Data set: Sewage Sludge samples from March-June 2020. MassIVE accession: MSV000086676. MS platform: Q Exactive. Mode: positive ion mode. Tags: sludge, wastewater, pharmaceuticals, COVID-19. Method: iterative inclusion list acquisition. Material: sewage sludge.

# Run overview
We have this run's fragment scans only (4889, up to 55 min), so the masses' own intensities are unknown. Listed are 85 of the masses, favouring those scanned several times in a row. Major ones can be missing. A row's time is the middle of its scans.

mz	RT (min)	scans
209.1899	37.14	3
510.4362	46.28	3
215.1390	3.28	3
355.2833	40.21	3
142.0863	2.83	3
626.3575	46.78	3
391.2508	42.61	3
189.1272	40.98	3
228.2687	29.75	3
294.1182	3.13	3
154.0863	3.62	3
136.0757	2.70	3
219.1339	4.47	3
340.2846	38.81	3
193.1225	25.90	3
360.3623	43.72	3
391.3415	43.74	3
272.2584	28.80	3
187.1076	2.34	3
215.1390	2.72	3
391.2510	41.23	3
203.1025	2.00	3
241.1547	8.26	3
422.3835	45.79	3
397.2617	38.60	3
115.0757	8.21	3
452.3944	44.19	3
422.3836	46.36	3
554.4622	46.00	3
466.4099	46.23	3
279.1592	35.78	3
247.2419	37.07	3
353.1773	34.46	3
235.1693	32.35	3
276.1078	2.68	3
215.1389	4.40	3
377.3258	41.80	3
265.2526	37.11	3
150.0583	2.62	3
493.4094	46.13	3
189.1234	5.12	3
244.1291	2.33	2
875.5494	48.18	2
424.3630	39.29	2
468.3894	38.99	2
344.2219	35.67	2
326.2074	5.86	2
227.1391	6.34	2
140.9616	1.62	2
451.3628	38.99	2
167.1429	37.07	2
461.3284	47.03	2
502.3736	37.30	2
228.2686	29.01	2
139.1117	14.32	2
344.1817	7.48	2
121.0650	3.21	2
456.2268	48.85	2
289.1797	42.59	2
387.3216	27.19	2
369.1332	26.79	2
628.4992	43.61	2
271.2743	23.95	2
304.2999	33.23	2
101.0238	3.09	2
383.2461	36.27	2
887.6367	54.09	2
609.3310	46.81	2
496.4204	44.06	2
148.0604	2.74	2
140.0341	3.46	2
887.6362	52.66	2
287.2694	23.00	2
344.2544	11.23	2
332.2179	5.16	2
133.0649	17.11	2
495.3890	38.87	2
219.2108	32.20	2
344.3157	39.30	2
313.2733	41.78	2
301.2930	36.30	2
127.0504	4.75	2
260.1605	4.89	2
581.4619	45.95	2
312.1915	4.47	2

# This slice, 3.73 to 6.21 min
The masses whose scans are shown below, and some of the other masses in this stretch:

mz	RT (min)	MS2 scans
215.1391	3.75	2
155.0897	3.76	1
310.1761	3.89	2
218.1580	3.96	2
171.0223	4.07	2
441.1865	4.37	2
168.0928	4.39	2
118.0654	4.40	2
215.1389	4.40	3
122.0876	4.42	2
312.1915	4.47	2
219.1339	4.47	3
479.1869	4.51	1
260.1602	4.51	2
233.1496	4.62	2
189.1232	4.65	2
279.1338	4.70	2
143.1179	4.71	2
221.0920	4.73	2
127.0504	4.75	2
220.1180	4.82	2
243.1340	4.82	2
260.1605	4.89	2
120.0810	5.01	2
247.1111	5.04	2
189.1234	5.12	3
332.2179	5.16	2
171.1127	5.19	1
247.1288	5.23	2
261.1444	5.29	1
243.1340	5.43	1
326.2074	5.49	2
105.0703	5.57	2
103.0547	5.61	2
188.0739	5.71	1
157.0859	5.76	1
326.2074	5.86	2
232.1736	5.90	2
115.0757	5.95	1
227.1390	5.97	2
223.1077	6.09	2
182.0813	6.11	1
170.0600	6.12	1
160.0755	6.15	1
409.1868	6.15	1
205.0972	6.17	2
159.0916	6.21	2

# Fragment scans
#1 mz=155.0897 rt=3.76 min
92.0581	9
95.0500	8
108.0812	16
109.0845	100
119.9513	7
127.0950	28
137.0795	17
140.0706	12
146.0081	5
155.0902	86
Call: Ion formula C8H12NO2+; adduct and structure open. The selected precursor is its M+1 isotope peak.

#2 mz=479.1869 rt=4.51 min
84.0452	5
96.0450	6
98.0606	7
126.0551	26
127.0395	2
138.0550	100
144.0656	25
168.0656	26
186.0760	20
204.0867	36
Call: [M+H-H2O]+ of C19H32N2O13; probably (NAG)(NAM)-None, CC(=O)NC1C(OC2C(CO)OC(O)C(NC(C)=O)C2OC(C)C(=O)O)OC(CO)C(O)C1O or a near isomer. Estimated probability 0.82. Class: Organooxygen compounds.
Peaks:
- 84.0452 C4H6NO+
- 96.0450 C5H6NO+
- 98.0606 C5H8NO+
- 126.0551 C6H8NO2+
- 138.0550 C7H8NO2+
- 144.0656 C6H10NO3+
- 168.0656 C8H10NO3+
- 186.0760 C8H12NO4+
- 204.0867 C8H14NO5+
Structure candidates, most likely first:
- (NAG)(NAM)-None, CC(=O)NC1C(OC2C(CO)OC(O)C(NC(C)=O)C2OC(C)C(=O)O)OC(CO)C(O)C1O as [M+H-H2O]+ (0.48)
- (NAG)(anNAM)-None, CC(=O)NC1C(OC2C3COC(O3)C(NC(C)=O)C2OC(C)C(=O)O)OC(CO)C(O)C1O as [M+H]+ (0.07)
- beta-MurNAc-(1->4)-GlcpNAc, CC(=O)NC1C(O)OC(CO)C(OC2OC(CO)C(O)C(OC(C)C(=O)O)C2NC(C)=O)C1O as [M+H-H2O]+ (0.07)
- CC(=O)NC1C(OC(=O)C(C)OC2C(O)C(CO)OC(O)C2NC(C)=O)OC(CO)C(O)C1O as [M+H-H2O]+ (0.03)
- other (0.35)

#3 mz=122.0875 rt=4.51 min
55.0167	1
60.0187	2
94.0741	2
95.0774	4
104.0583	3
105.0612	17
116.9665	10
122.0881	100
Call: Neutral losses: NH3 to 105.0612, HCN to 95.0774. Formula: undetermined. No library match.

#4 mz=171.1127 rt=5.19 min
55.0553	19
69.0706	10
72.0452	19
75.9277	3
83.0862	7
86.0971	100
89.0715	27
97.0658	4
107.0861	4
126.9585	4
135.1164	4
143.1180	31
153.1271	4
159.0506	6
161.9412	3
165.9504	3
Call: Ion formula C8H15N2O2+; adduct and structure open. Estimated probability 1.00.
Peaks:
- 55.0553 C4H7+ loss of C4H8N2O2
- 69.0706 C5H9+ loss of C3H6N2O2
- 72.0452 C3H6NO+ loss of C5H9NO
- 83.0862 C6H11+ loss of C2H4N2O2
- 86.0971 C5H12N+ loss of C3H3NO2
- 89.0715 C3H9N2O+ loss of C5H6O
- 97.0658 C6H9O+ loss of C2H6N2O
- 143.1180 C7H15N2O+ loss of CO

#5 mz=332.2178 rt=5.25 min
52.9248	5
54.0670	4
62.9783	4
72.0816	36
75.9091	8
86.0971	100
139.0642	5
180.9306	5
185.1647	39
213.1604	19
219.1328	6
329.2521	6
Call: Likely formula C15H29N3O5 ([M+H]+, ion C15H30N3O5+). Estimated probability 0.95.
Peaks:
- 72.0816 C4H10N+
- 86.0971 C5H12N+
- 185.1647 C10H21N2O+ loss of C5H9NO4
- 213.1604 C11H21N2O2+ loss of C4H9NO3
Structure candidates for C15H29N3O5 [M+H]+, most likely first:
- Leu-Val-Thr, CC(C)CC(N)C(=O)NC(C(=O)NC(C(=O)O)C(C)O)C(C)C (0.09)
- Ile-Val-Thr, CCC(C)C(N)C(=O)NC(C(=O)NC(C(=O)O)C(C)O)C(C)C (0.03)
- other (0.88)

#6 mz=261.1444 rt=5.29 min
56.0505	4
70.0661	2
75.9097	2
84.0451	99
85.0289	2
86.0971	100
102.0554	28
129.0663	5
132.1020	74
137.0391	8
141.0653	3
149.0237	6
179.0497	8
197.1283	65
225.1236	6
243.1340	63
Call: Likely formula C11H20N2O5 ([M+H]+, ion C11H21N2O5+). Estimated probability 0.97. Class: Carboxylic acids and derivatives.
Peaks:
- 56.0505 C3H6N+
- 84.0451 C4H6NO+ loss of C7H15NO4
- 86.0971 C5H12N+ loss of C6H9NO5
- 102.0554 C4H8NO2+ loss of C7H13NO3
- 129.0663 C5H9N2O2+ loss of C6H12O3
- 132.1020 C6H14NO2+ loss of C5H7NO3
- 197.1283 C10H17N2O2+ loss of CH2O2 + H2O
- 225.1236 C11H17N2O3+ loss of 2 H2O
- 243.1340 C11H19N2O4+ loss of H2O
Structure candidates for C11H20N2O5 [M+H]+, most likely first:
- glutamylisoleucine, CCC(C)C(NC(=O)C(N)CCC(=O)O)C(=O)O (0.43)
- Glu-Leu, CC(C)CC(NC(=O)C(N)CCC(=O)O)C(=O)O (0.03)
- gamma-Glu-Ile, CCC(C)C(NC(=O)CCC(N)C(=O)O)C(=O)O (0.03)
- other (0.51)

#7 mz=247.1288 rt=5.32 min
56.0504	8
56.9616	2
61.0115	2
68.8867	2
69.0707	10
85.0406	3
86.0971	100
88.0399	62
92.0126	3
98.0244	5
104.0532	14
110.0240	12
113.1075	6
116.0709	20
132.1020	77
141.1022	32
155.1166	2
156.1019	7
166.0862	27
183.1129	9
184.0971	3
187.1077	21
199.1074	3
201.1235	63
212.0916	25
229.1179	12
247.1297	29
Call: Level 2: aspartylleucine | C10H18N2O5 | [M+H]+ | CC(C)CC(NC(=O)C(N)CC(=O)O)C(=O)O Stereochemistry is not determined. Belongs to Carboxylic acids and derivatives.
Peaks:
- 56.0504 C3H6N+ loss of C7H13NO5
- 69.0707 C5H9+ loss of C5H10N2O5
- 85.0406 C3H5N2O+ loss of C7H14O4
- 86.0971 C5H12N+ loss of C5H7NO5
- 88.0399 C3H6NO2+ loss of C7H13NO3
- 98.0244 C4H4NO2+ loss of C6H15NO3
- 110.0240 C5H4NO2+
- 113.1075 C6H13N2+ loss of C4H6O5
- 116.0709 C5H10NO2+ loss of C5H9NO3
- 132.1020 C6H14NO2+ loss of C4H5NO3
- 141.1022 C7H13N2O+ loss of C3H6O4
- 156.1019 C8H14NO2+ loss of C2H5NO3
- 166.0862 C9H12NO2+
- 183.1129 C9H15N2O2+ loss of CH2O2 + H2O
- 184.0971 C9H14NO3+ loss of CH5NO2
- 187.1077 C8H15N2O3+ loss of C2H4O2
- 201.1235 C9H17N2O3+ loss of CH2O2
- 212.0916 C10H14NO4+ loss of H2O + NH3
- 247.1297 C10H19N2O5+ (precursor)

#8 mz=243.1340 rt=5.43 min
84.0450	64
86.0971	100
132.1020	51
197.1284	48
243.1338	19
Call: Ion formula C11H19N2O4+; adduct and structure open. Estimated probability 1.00. Class: Carboxylic acids and derivatives.
Peaks:
- 84.0450 C4H6NO+ loss of C7H13NO3
- 86.0971 C5H12N+ loss of C6H7NO4
- 132.1020 C6H14NO2+ loss of C5H5NO2
- 197.1284 C10H17N2O2+ loss of CH2O2
- 243.1338 C11H19N2O4+ (precursor)

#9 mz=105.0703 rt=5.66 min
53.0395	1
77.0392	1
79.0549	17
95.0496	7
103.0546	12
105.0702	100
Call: Ion formula C8H9+; adduct and structure open.

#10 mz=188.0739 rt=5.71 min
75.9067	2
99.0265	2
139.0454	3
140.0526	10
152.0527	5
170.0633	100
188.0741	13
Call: Likely formula C8H13NO2S ([M+H]+, ion C8H14NO2S+). Estimated probability 0.99. Class: Azoles.
Peaks:
- 140.0526 C7H10NS+ loss of CH4O2
- 152.0527 C8H10NS+ loss of 2 H2O
- 170.0633 C8H12NOS+ loss of H2O
- 188.0741 C8H14NO2S+ (precursor)

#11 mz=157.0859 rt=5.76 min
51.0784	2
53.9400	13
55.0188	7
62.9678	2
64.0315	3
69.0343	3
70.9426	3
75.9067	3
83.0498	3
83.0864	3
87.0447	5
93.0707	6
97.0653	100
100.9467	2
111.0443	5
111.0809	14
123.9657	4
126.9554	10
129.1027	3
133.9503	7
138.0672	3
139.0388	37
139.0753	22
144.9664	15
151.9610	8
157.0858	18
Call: Ion formula C8H13O3+; adduct and structure open. Estimated probability 0.99.
Peaks:
- 55.0188 C3H3O+ loss of C5H10O2
- 87.0447 C4H7O2+ loss of C4H6O
- 93.0707 C7H9+ loss of CH2O2 + H2O
- 97.0653 C6H9O+ loss of C2H4O2
- 111.0443 C6H7O2+ loss of C2H6O
- 111.0809 C7H11O+ loss of CH2O2
- 139.0753 C8H11O2+ loss of H2O
- 157.0858 C8H13O3+ (precursor)
Structure candidates for C8H12O3 [M+H]+, most likely first:
- acetyl (E)-hex-3-enoate, CCC=CCC(=O)OC(C)=O (0.05)
- [(E)-4-hydroxybut-2-enyl] cyclopropanecarboxylate, O=C(OCC=CCO)C1CC1 (0.04)
- CC=CC(=O)OCC=CCO (in silico) (0.04)
- other (0.87)

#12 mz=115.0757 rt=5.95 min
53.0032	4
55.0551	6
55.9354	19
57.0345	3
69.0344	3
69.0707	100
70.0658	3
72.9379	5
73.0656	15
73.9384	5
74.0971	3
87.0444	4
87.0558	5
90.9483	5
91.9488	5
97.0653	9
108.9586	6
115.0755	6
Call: Likely formula C6H10O2 ([M+H]+, ion C6H11O2+). Estimated probability 0.98. Class: Lactones.
Peaks:
- 55.0551 C4H7+ loss of C2H4O2
- 69.0707 C5H9+ loss of CH2O2
- 73.0656 C4H9O+ loss of C2H2O
- 87.0444 C4H7O2+ loss of C2H4
- 97.0653 C6H9O+ loss of H2O
- 115.0755 C6H11O2+ (precursor)
Structure candidates for C6H10O2 [M+H]+, most likely first:
- Caprolactone, O=C1CCCCCO1 (0.26)
- other (0.74)

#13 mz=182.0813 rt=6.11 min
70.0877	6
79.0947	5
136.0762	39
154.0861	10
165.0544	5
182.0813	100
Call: Likely formula C9H11NO3 ([M+H]+, ion C9H12NO3+). Estimated probability 0.98.
Peaks:
- 136.0762 C8H10NO+ loss of CH2O2
- 154.0861 C8H12NO2+ loss of CO
- 165.0544 C9H9O3+ loss of NH3
- 182.0813 C9H12NO3+ (precursor)
Structure candidates for C9H11NO3 [M+H]+, most likely first:
- o-Tyrosine, NC(Cc1ccccc1O)C(=O)O (0.38)
- 3-Hydroxyphenylalanine, NC(Cc1cccc(O)c1)C(=O)O (0.05)
- other (0.57)

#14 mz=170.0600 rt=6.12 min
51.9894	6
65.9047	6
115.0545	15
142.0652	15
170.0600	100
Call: Ion formula C11H8NO+; adduct and structure open. Estimated probability 1.00.
Peaks:
- 115.0545 C9H7+ loss of C2HNO
- 142.0652 C10H8N+ loss of CO
- 170.0600 C11H8NO+ (precursor)

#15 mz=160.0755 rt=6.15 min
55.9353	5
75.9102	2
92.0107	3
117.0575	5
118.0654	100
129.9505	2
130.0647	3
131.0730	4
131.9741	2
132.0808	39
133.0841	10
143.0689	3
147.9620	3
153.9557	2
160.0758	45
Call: Likely formula C10H9NO ([M+H]+, ion C10H10NO+). Estimated probability 0.94. Class: Indoles and derivatives.
Peaks:
- 118.0654 C8H8N+ loss of C2H2O
- 132.0808 C9H10N+ loss of CO
- 160.0758 C10H10NO+ (precursor)
Structure candidates for C10H9NO [M+H]+, most likely first:
- Indole-3-acetaldehyde, O=CCc1c[nH]c2ccccc12 (0.17)
- other (0.83)

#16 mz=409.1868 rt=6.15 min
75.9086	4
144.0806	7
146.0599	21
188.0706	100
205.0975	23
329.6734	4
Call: Ion formula C22H25N4O4+; adduct and structure open. Estimated probability 0.99. Class: Indoles and derivatives.
Peaks:
- 144.0806 C10H10N+
- 146.0599 C9H8NO+
- 188.0706 C11H10NO2+
- 205.0975 C11H13N2O2+

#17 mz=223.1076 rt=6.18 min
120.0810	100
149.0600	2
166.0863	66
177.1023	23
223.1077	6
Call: [M+H]+, C11H14N2O3, NCC(=O)NC(Cc1ccccc1)C(=O)O, Glycyl-L-phenylalanine [level 2]. Compound class: Organic acids and derivatives > Carboxylic acids and derivatives.
Peaks:
- 120.0810 C8H10N+ phenylalanine immonium
- 149.0600 C9H9O2+ (piece *C(Cc1ccccc1)C(=O)O)
- 166.0863 C9H12NO2+ (piece *NC(Cc1ccccc1)C(=O)O)
- 177.1023 C10H13N2O+ loss of CH2O2
- 223.1077 C11H15N2O3+ (precursor)

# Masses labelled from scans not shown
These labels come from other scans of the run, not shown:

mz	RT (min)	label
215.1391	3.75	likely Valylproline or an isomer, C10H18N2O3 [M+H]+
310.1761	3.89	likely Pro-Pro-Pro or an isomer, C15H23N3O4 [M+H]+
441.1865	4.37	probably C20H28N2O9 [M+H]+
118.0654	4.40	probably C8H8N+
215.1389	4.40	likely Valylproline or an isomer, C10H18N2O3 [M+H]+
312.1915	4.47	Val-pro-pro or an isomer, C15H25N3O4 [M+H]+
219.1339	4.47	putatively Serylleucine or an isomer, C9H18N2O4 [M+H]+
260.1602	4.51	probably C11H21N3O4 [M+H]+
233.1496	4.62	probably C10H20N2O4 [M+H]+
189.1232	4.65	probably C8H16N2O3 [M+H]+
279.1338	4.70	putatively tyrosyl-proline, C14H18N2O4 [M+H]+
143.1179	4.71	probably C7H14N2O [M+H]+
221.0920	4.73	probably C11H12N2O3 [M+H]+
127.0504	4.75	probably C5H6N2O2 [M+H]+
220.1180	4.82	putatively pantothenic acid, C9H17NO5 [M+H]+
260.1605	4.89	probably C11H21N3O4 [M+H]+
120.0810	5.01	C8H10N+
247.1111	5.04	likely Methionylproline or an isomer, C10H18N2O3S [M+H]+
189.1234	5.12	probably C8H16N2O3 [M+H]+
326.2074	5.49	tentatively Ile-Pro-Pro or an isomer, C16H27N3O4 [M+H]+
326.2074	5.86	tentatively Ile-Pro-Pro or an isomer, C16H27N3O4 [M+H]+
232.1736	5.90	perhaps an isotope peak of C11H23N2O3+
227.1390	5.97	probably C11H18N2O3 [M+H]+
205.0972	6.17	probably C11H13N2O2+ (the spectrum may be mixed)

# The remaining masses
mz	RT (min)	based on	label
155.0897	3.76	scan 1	perhaps an isotope peak of C8H12NO2+
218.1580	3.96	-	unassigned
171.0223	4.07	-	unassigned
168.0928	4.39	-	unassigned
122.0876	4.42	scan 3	unassigned
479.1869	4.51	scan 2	likely (NAG)(NAM)-None or an isomer, C19H32N2O13 [M+H-H2O]+
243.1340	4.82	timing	probably [M+H-NH3]+ of the molecule that gives 260.1605 (C11H21N3O4)
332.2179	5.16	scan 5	probably C15H29N3O5 [M+H]+
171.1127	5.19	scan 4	C8H15N2O2+
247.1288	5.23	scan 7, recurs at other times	putatively aspartylleucine or an isomer, C10H18N2O5 [M+H]+ (perhaps background, or a peak's tail)
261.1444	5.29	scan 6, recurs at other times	probably C11H20N2O5 [M+H]+ (perhaps background, or a peak's tail)
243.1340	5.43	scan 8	C11H19N2O4+
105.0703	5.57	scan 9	probably C8H9+
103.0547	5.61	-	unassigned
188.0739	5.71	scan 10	probably C8H13NO2S [M+H]+
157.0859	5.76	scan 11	C8H13O3+
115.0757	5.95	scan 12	probably C6H10O2 [M+H]+
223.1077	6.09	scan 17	putatively Glycyl-L-phenylalanine, C11H14N2O3 [M+H]+
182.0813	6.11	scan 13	probably C9H11NO3 [M+H]+
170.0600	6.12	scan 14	C11H8NO+
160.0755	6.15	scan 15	probably C10H9NO [M+H]+
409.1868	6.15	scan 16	C22H25N4O4+
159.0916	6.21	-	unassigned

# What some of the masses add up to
- At 4.89 min, 2 masses probably come from one molecule, C11H21N3O4: 260.1605 [M+H]+ and 243.1340 [M+H-NH3]+.